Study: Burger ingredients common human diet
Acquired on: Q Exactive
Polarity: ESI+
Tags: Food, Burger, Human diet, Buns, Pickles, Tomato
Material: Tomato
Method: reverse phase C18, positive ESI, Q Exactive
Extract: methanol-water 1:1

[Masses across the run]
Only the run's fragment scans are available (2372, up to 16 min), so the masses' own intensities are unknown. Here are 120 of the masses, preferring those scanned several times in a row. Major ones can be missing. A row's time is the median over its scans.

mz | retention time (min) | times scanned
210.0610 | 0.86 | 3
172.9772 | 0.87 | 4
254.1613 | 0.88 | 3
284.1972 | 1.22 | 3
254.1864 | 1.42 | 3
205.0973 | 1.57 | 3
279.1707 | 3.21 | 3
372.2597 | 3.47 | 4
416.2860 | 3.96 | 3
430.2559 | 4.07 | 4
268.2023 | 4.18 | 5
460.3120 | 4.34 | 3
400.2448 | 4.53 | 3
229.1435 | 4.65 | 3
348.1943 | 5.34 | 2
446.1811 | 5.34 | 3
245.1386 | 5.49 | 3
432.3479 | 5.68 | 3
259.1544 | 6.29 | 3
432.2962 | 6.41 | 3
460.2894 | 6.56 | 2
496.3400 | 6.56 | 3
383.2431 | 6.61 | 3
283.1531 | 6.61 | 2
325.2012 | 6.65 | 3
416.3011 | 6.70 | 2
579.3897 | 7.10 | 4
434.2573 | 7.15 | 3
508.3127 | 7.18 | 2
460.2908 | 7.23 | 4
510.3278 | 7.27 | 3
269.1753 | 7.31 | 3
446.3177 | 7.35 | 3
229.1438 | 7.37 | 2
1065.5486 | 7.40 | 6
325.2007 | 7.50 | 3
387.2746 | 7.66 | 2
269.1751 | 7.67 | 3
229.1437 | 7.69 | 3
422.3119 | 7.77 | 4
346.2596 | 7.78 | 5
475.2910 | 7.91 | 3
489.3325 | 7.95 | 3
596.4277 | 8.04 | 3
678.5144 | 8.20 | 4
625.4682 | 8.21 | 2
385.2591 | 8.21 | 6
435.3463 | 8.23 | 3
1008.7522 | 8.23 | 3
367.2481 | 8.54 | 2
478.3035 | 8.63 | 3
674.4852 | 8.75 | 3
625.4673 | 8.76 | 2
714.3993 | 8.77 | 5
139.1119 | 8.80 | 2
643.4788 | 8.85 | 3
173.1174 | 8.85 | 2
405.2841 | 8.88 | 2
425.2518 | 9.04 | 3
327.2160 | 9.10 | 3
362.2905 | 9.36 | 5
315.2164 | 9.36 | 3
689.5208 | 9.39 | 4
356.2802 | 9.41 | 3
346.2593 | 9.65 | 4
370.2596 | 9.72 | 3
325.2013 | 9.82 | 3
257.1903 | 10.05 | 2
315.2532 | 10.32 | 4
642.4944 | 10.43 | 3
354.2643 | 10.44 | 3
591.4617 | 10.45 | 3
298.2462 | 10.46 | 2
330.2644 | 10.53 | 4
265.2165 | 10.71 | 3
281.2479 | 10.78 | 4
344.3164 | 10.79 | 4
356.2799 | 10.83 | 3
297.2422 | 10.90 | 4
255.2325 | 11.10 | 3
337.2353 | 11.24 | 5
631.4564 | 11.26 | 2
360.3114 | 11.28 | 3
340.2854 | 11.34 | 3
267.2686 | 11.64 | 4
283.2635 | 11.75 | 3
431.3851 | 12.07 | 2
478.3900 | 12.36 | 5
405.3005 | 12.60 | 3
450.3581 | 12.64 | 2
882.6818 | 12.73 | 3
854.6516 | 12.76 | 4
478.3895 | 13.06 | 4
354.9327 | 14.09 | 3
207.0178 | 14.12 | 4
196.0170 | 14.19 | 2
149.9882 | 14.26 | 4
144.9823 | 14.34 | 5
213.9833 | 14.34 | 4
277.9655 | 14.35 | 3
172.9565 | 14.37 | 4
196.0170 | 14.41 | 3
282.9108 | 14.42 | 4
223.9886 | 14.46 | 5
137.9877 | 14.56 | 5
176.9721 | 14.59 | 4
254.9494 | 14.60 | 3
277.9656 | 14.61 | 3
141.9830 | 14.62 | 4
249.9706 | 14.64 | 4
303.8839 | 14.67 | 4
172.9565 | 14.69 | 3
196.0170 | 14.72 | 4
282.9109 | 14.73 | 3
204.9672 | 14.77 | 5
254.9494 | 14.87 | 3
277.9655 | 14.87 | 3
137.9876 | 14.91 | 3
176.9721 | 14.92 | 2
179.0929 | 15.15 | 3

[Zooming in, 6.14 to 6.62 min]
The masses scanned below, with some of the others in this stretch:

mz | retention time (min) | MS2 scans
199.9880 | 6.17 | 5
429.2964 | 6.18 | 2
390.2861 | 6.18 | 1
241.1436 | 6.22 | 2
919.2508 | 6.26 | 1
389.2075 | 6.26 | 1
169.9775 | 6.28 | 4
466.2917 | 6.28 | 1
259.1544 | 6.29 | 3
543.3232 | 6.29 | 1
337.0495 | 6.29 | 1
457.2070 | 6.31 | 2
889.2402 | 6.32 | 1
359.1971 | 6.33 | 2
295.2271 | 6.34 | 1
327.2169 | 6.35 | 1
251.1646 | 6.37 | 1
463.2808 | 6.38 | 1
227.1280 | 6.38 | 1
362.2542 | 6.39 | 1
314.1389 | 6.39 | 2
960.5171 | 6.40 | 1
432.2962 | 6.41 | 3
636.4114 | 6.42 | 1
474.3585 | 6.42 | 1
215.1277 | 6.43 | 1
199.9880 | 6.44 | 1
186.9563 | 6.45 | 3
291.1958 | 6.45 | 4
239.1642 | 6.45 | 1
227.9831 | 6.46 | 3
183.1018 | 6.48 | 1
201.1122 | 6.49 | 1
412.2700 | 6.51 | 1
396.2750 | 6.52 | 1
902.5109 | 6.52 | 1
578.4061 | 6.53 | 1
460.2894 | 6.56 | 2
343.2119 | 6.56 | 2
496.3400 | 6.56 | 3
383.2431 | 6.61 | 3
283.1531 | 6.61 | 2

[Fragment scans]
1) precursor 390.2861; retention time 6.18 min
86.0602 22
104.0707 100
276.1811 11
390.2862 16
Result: Tentative formulas, best first: C20H40NO6+, score 0.65. If C20H40NO6+: assigned product ions: 276.1811 C13H26NO5+, 104.0707 C4H10NO2+, 86.0602 C4H8NO+. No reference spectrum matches.

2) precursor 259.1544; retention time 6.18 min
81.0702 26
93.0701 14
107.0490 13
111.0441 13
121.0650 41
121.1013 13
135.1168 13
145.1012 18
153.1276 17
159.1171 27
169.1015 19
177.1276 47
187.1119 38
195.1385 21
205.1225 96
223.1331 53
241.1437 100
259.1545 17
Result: Ion C13H23O5+, likely [M+H]+ of C13H22O5; structure open.
Peaks:
- 259.1545 = precursor
- 241.1437 = C13H21O4+ loss of H2O
- 223.1331 = C13H19O3+ loss of 2 H2O
- 205.1225 = C13H17O2+ loss of 3 H2O
- 195.1385 = C12H19O2+ loss of CH2O2 + H2O
- 187.1119 = C13H15O+
- 177.1276 = C12H17O+
- 169.1015 = C13H13+
- 159.1171 = C12H15+
- 153.1276 = C10H17O+
- 145.1012 = C11H13+
- 135.1168 = C10H15+
- 121.0650 = C8H9O+
- 111.0441 = C6H7O2+
- 107.0490 = C7H7O+
- 93.0701 = C7H9+
- 81.0702 = C6H9+
Candidates for C13H22O5 [M+H]+, with the chance of each:
- O=C(O)CCCCCCCCC(=O)CCC(=O)O (in silico), p=12%
- 7-oxotridecanedioic acid, O=C(O)CCCCCC(=O)CCCCCC(=O)O, p=4%
- none of these, p=84%

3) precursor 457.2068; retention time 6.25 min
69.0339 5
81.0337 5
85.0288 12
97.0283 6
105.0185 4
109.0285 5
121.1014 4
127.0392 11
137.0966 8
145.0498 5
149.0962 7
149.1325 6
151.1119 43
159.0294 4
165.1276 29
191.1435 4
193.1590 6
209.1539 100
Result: Composition C22H33O10+; not identified further.
Peaks:
- 209.1539 = C13H21O2+
- 193.1590 = C13H21O+
- 191.1435 = C13H19O+
- 165.1276 = C11H17O+
- 151.1119 = C10H15O+
- 149.1325 = C11H17+
- 149.0962 = C10H13O+
- 145.0498 = C6H9O4+
- 137.0966 = C9H13O+
- 127.0392 = C6H7O3+
- 109.0285 = C6H5O2+
- 97.0283 = C5H5O2+
- 85.0288 = C4H5O2+
- 81.0337 = C5H5O+
- 69.0339 = C4H5O+

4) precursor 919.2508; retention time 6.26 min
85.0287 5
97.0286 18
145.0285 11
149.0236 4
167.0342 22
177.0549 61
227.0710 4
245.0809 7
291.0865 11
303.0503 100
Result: Composition C42H47O23+; not identified further.
Peaks:
- 303.0503 = C15H11O7+
- 291.0865 = C15H15O6+
- 245.0809 = C14H13O4+
- 177.0549 = C10H9O3+
- 167.0342 = C8H7O4+
- 149.0236 = C8H5O3+
- 145.0285 = C9H5O2+
- 97.0286 = C5H5O2+
- 85.0287 = C4H5O2+

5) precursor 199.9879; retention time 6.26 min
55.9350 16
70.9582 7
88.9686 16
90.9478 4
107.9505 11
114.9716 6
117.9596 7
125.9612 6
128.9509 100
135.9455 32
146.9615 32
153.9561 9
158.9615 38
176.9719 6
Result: Likely inorganic or metal-containing ion.

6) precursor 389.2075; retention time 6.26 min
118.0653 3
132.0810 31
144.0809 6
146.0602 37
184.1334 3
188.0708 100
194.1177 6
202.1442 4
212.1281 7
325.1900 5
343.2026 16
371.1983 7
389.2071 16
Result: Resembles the [M+H]+ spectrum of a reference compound (CCC(C)C(NC(Cc1c[nH]c2ccccc12)C(=O)O)C(=O)O, m/z 319.1652); the precursor differs by +C4H6O. Ion C21H29N2O5+, neutral C21H28N2O5.
Peaks:
- 389.2071 = precursor
- 343.2026 = C20H27N2O3+ loss of CH2O2
- 212.1281 = C11H18NO3+
- 188.0708 = C11H10NO2+
- 146.0602 = C9H8NO+
- 144.0809 = C10H10N+
- 132.0810 = C9H10N+
- 118.0653 = C8H8N+

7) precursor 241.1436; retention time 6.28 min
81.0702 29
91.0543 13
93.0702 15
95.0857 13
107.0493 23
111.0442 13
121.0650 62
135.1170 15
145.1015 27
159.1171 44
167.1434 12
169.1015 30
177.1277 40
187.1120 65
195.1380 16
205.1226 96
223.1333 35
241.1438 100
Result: Comes out with scan 2, and the two masses fit one molecule, C13H22O5, as [M+H]+ there and [M+H-H2O]+ here. So this ion is probably C13H21O4+.
Peaks:
- 241.1438 = precursor
- 223.1333 = C13H19O3+ loss of H2O
- 205.1226 = C13H17O2+ loss of 2 H2O
- 195.1380 = C12H19O2+ loss of CH2O2
- 187.1120 = C13H15O+ loss of 3 H2O
- 177.1277 = C12H17O+ loss of CH2O2 + H2O
- 169.1015 = C13H13+
- 167.1434 = C11H19O+ loss of C2H2O3
- 159.1171 = C12H15+
- 145.1015 = C11H13+
- 135.1170 = C10H15+
- 121.0650 = C8H9O+
- 111.0442 = C6H7O2+
- 107.0493 = C7H7O+
- 95.0857 = C7H11+
- 93.0702 = C7H9+
- 91.0543 = C7H7+
- 81.0702 = C6H9+

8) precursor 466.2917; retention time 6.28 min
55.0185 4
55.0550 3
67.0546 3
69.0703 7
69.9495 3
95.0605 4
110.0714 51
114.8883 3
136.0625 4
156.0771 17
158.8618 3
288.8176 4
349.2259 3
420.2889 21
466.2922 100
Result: Tentative composition C24H40N3O6+.
Peaks:
- 466.2922 = precursor
- 156.0771 = C6H10N3O2+
- 110.0714 = C5H8N3+
- 95.0605 = C5H7N2+
- 69.0703 = C5H9+
- 67.0546 = C5H7+
- 55.0550 = C4H7+
- 55.0185 = C3H3O+

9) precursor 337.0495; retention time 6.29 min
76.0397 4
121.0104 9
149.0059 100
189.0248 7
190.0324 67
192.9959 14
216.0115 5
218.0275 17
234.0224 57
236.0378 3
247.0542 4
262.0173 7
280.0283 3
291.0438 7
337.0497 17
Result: Ion C14H13N2O6S+, likely [M+H]+ of C14H12N2O6S; structure open. Class: Carboxylic acids and derivatives.
Peaks:
- 337.0497 = precursor
- 291.0438 = C13H11N2O4S+ loss of CH2O2
- 262.0173 = C12H8NO4S+ loss of C2H5NO2
- 247.0542 = C12H11N2O2S+ loss of C2H2O4
- 234.0224 = C11H8NO3S+
- 218.0275 = C11H8NO2S+
- 216.0115 = C11H6NO2S+
- 192.9959 = C9H5O3S+
- 190.0324 = C10H8NOS+
- 149.0059 = C8H5OS+
- 121.0104 = C7H5S+
- 76.0397 = C2H6NO2+

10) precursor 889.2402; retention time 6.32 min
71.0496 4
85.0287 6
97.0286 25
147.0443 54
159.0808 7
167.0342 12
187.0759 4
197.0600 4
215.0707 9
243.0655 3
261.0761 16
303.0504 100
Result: Composition C41H45O22+; not identified further. Class: Flavonoids.
Peaks:
- 303.0504 = C15H11O7+
- 261.0761 = C14H13O5+
- 215.0707 = C13H11O3+
- 167.0342 = C8H7O4+
- 159.0808 = C11H11O+
- 147.0443 = C9H7O2+
- 97.0286 = C5H5O2+
- 85.0287 = C4H5O2+

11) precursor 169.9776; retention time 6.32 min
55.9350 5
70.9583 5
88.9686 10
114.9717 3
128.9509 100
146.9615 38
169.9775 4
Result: Likely inorganic or metal-containing ion.

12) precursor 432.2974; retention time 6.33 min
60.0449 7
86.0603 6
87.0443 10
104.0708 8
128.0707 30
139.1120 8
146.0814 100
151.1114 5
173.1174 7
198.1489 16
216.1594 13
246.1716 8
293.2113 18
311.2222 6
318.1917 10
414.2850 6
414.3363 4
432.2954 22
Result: Tentative composition C22H42NO7+.
Peaks:
- 432.2954 = precursor
- 414.2850 = C22H40NO6+ loss of H2O
- 318.1917 = C15H28NO6+
- 311.2222 = C18H31O4+
- 216.1594 = C11H22NO3+
- 198.1489 = C11H20NO2+
- 173.1174 = C9H17O3+
- 151.1114 = C10H15O+
- 146.0814 = C6H12NO3+
- 139.1120 = C9H15O+
- 128.0707 = C6H10NO2+
- 104.0708 = C4H10NO2+
- 87.0443 = C4H7O2+
- 86.0603 = C4H8NO+
- 60.0449 = C2H6NO+

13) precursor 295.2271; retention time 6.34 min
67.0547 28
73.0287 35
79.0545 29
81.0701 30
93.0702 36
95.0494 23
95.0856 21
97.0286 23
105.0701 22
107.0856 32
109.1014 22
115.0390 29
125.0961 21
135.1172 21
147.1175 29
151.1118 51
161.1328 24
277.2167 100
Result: Ion C18H31O3+, likely [M+H]+ of C18H30O3; structure open.
Peaks:
- 277.2167 = C18H29O2+ loss of H2O
- 161.1328 = C12H17+
- 151.1118 = C10H15O+
- 147.1175 = C11H15+
- 135.1172 = C10H15+
- 125.0961 = C8H13O+
- 115.0390 = C5H7O3+
- 109.1014 = C8H13+
- 107.0856 = C8H11+
- 105.0701 = C8H9+
- 97.0286 = C5H5O2+
- 95.0856 = C7H11+
- 95.0494 = C6H7O+
- 93.0702 = C7H9+
- 81.0701 = C6H9+
- 79.0545 = C6H7+
- 73.0287 = C3H5O2+
- 67.0547 = C5H7+

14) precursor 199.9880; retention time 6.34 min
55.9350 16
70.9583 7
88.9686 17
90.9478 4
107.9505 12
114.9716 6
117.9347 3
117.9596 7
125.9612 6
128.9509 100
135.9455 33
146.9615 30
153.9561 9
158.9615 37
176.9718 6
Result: Likely inorganic or metal-containing ion.

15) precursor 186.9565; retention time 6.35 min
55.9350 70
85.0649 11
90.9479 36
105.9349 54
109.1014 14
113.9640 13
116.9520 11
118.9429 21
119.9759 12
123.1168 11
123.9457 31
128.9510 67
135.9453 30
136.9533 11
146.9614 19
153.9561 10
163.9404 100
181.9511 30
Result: Likely inorganic or metal-containing ion.

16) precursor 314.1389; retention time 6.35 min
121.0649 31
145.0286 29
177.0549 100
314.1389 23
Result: C18H19NO4, seen as [M+H]+. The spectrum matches feruloyltyramine, COc1cc(C=CC(=O)NCCc2ccc(O)cc2)ccc1O (MSI level 2).
Peaks:
- 314.1389 = precursor
- 177.0549 = C10H9O3+ feruloyl acylium
- 145.0286 = C9H5O2+
- 121.0649 = C8H9O+ from *CCc1ccc(O)cc1

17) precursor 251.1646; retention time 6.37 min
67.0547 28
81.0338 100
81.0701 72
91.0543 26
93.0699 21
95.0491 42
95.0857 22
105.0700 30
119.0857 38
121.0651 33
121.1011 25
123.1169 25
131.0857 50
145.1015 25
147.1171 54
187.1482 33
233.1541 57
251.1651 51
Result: Composition C15H23O3+; not identified further.
Peaks:
- 251.1651 = precursor
- 233.1541 = C15H21O2+ loss of H2O
- 187.1482 = C14H19+ loss of CH2O2 + H2O
- 147.1171 = C11H15+
- 145.1015 = C11H13+
- 131.0857 = C10H11+
- 123.1169 = C9H15+
- 121.0651 = C8H9O+
- 119.0857 = C9H11+
- 105.0700 = C8H9+
- 95.0857 = C7H11+
- 95.0491 = C6H7O+
- 93.0699 = C7H9+
- 91.0543 = C7H7+
- 81.0701 = C6H9+
- 81.0338 = C5H5O+
- 67.0547 = C5H7+

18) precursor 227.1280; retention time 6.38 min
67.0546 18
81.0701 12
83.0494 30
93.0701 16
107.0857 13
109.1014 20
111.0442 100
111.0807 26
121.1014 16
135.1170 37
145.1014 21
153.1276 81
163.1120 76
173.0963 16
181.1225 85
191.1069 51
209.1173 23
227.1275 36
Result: Composition C12H19O4+; not identified further.
Peaks:
- 227.1275 = precursor
- 209.1173 = C12H17O3+ loss of H2O
- 191.1069 = C12H15O2+ loss of 2 H2O
- 181.1225 = C11H17O2+ loss of CH2O2
- 173.0963 = C12H13O+ loss of 3 H2O
- 163.1120 = C11H15O+ loss of CH2O2 + H2O
- 153.1276 = C10H17O+ loss of C2H2O3
- 145.1014 = C11H13+
- 135.1170 = C10H15+ loss of C2H4O4
- 111.0807 = C7H11O+
- 111.0442 = C6H7O2+
- 109.1014 = C8H13+
- 107.0857 = C8H11+
- 93.0701 = C7H9+
- 83.0494 = C5H7O+
- 81.0701 = C6H9+
- 67.0546 = C5H7+

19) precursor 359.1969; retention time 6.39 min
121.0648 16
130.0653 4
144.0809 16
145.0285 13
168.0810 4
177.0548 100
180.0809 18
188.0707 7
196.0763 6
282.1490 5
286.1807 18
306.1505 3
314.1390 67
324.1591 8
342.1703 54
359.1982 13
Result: Composition C20H27N2O4+; not identified further.
Peaks:
- 359.1982 = precursor
- 342.1703 = C20H24NO4+ loss of NH3
- 324.1591 = C20H22NO3+ loss of H2O + NH3
- 314.1390 = C18H20NO4+ loss of C2H7N
- 286.1807 = C18H24NO2+ loss of C2H3NO2
- 282.1490 = C18H20NO2+ loss of C2H7NO2
- 196.0763 = C13H10NO+
- 188.0707 = C11H10NO2+
- 180.0809 = C13H10N+
- 177.0548 = C10H9O3+
- 145.0285 = C9H5O2+
- 144.0809 = C10H10N+
- 121.0648 = C8H9O+

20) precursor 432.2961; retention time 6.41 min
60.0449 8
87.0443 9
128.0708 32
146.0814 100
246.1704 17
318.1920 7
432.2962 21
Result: Tentative composition C22H42NO7+. A better scan would help confirm this.
Peaks:
- 432.2962 = precursor
- 318.1920 = C15H28NO6+
- 246.1704 = C12H24NO4+
- 146.0814 = C6H12NO3+
- 128.0708 = C6H10NO2+
- 87.0443 = C4H7O2+
- 60.0449 = C2H6NO+

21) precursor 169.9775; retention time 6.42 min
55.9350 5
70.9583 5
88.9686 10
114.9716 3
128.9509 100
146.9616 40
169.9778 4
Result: Likely inorganic or metal-containing ion.

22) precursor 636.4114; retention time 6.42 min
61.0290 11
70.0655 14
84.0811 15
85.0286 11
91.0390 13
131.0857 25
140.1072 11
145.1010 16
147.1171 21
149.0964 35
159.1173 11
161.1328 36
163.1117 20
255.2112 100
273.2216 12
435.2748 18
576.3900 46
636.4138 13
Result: Ion C35H58NO9+, likely [M+H]+ of C35H57NO9; structure open.
Peaks:
- 636.4138 = precursor
- 576.3900 = C33H54NO7+ loss of C2H4O2
- 435.2748 = C25H39O6+
- 273.2216 = C19H29O+
- 255.2112 = C19H27+
- 163.1117 = C11H15O+
- 161.1328 = C12H17+
- 159.1173 = C12H15+
- 149.0964 = C10H13O+
- 147.1171 = C11H15+
- 145.1010 = C11H13+
- 140.1072 = C8H14NO+
- 131.0857 = C10H11+
- 91.0390 = C3H7O3+
- 85.0286 = C4H5O2+
- 84.0811 = C5H10N+
- 70.0655 = C4H8N+
- 61.0290 = C2H5O2+
Candidates for C35H57NO9 [M+H]+, with the chance of each:
- CC(=O)OC1CC(C)CNC12OC1CC3C4CCC5CC(OC6OC(CO)C(O)C(O)C6O)CCC5(C)C4CCC3(C)C1C2C (in silico), p=18%
- none of these, p=82%

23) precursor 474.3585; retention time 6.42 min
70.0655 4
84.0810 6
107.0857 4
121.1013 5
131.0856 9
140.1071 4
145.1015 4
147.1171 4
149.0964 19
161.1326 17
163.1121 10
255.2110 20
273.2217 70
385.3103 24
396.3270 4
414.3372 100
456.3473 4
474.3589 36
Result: Composition C29H48NO4+; not identified further.
Peaks:
- 474.3589 = precursor
- 414.3372 = C27H44NO2+ loss of C2H4O2
- 385.3103 = C26H41O2+ loss of C3H7NO2
- 273.2217 = C19H29O+
- 255.2110 = C19H27+
- 163.1121 = C11H15O+
- 161.1326 = C12H17+
- 149.0964 = C10H13O+
- 147.1171 = C11H15+
- 131.0856 = C10H11+
- 84.0810 = C5H10N+

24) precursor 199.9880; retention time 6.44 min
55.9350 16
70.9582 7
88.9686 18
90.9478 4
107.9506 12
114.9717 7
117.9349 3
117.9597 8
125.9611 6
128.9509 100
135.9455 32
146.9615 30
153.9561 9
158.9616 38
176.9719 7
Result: Likely inorganic or metal-containing ion.

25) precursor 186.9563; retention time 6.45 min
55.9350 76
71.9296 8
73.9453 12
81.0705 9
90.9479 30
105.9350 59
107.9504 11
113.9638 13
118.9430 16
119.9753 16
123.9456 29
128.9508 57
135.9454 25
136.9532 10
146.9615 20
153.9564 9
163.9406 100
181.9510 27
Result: Likely inorganic or metal-containing ion.

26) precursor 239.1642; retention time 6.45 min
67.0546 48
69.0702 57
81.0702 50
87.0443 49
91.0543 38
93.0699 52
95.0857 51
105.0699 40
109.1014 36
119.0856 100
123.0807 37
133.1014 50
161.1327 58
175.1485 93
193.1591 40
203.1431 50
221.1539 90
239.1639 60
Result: Composition C14H23O3+; not identified further.
Peaks:
- 239.1639 = precursor
- 221.1539 = C14H21O2+ loss of H2O
- 203.1431 = C14H19O+ loss of 2 H2O
- 193.1591 = C13H21O+ loss of CH2O2
- 175.1485 = C13H19+ loss of CH2O2 + H2O
- 161.1327 = C12H17+ loss of C2H6O3
- 133.1014 = C10H13+
- 123.0807 = C8H11O+
- 119.0856 = C9H11+
- 109.1014 = C8H13+
- 105.0699 = C8H9+
- 95.0857 = C7H11+
- 93.0699 = C7H9+
- 91.0543 = C7H7+
- 87.0443 = C4H7O2+
- 81.0702 = C6H9+
- 69.0702 = C5H9+
- 67.0546 = C5H7+

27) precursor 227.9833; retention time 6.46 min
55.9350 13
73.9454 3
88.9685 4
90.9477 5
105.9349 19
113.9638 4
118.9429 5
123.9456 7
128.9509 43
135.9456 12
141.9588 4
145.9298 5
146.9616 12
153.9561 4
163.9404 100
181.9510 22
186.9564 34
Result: Likely inorganic or metal-containing ion.

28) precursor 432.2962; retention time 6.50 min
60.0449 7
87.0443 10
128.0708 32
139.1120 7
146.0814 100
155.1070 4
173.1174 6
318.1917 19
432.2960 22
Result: Tentative composition C22H42NO7+.
Peaks:
- 432.2960 = precursor
- 318.1917 = C15H28NO6+
- 173.1174 = C9H17O3+
- 146.0814 = C6H12NO3+
- 139.1120 = C9H15O+
- 128.0708 = C6H10NO2+
- 87.0443 = C4H7O2+
- 60.0449 = C2H6NO+

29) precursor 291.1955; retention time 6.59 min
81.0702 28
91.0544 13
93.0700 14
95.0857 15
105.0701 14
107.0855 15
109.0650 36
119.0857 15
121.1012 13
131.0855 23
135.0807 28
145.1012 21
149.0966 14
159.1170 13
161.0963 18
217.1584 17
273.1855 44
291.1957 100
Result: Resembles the [M+H-H2O]+ spectrum of FA 18:3;O2 (m/z 293.2111); the precursor differs by -H2. That gives C18H27O3+. Treat the relationship as a lead only.
Peaks:
- 291.1957 = precursor
- 273.1855 = C18H25O2+ loss of H2O
- 161.0963 = C11H13O+
- 159.1170 = C12H15+
- 149.0966 = C10H13O+
- 145.1012 = C11H13+
- 135.0807 = C9H11O+
- 131.0855 = C10H11+
- 119.0857 = C9H11+
- 109.0650 = C7H9O+
- 107.0855 = C8H11+
- 105.0701 = C8H9+
- 95.0857 = C7H11+
- 93.0700 = C7H9+
- 91.0544 = C7H7+
- 81.0702 = C6H9+

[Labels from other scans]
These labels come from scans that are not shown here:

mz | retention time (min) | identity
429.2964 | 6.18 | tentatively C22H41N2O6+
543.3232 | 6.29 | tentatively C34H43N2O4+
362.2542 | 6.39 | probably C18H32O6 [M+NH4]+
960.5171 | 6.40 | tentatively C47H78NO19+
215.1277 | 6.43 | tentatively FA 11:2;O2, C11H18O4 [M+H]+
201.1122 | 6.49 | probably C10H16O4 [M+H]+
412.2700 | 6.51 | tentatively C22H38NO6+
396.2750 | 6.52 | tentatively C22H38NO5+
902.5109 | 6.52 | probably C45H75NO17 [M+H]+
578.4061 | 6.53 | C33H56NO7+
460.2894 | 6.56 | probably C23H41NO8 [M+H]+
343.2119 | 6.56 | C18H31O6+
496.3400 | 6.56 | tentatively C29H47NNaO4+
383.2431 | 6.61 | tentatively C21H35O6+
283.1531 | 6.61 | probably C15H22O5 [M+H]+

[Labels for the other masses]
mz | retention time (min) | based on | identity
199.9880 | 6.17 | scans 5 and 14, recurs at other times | probably an inorganic or metal-containing ion (perhaps background, or a peak's tail)
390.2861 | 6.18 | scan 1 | unknown
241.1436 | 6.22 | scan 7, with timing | probably [M+H-H2O]+ of the molecule that gives 259.1544 (C13H22O5)
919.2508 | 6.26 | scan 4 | C42H47O23+
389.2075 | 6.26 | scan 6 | probably C21H28N2O5 [M+H]+
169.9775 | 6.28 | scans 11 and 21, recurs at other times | probably an inorganic or metal-containing ion (perhaps background, or a peak's tail)
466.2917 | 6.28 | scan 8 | tentatively C24H40N3O6+
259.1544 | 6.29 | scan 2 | probably C13H22O5 [M+H]+
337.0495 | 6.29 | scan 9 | probably C14H12N2O6S [M+H]+
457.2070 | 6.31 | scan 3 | C22H33O10+
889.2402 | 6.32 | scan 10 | C41H45O22+
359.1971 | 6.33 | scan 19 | C20H27N2O4+
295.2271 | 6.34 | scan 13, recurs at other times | probably C18H30O3 [M+H]+ (perhaps background, or a peak's tail)
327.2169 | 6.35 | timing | probably [M+H-H2O]+ of the molecule that gives 362.2542 (C18H32O6)
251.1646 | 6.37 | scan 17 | C15H23O3+
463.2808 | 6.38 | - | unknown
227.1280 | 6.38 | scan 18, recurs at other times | C12H19O4+ (perhaps background, or a peak's tail)
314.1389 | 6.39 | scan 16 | putatively feruloyltyramine, C18H19NO4 [M+H]+
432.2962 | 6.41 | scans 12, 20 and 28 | tentatively C22H42NO7+
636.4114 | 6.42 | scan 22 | probably C35H57NO9 [M+H]+
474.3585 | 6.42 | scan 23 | C29H48NO4+
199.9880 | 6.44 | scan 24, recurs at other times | probably an inorganic or metal-containing ion (perhaps background, or a peak's tail)
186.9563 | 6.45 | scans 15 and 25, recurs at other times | probably an inorganic or metal-containing ion (perhaps background, or a peak's tail)
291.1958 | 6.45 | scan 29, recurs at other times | C18H27O3+ (perhaps background, or a peak's tail)
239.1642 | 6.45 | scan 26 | C14H23O3+
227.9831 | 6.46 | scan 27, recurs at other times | probably an inorganic or metal-containing ion (perhaps background, or a peak's tail)
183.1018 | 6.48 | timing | probably [M+H-H2O]+ of the molecule that gives 201.1122 (C10H16O4)

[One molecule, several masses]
- At 6.29 min, 2 masses probably come from one molecule, C13H22O5: 259.1544 [M+H]+ and 241.1436 [M+H-H2O]+.
- At 6.39 min, 2 masses probably come from one molecule, C18H32O6: 362.2542 [M+NH4]+ and 327.2169 [M+H-H2O]+.
- At 6.49 min, 2 masses probably come from one molecule, C10H16O4: 201.1122 [M+H]+ and 183.1018 [M+H-H2O]+.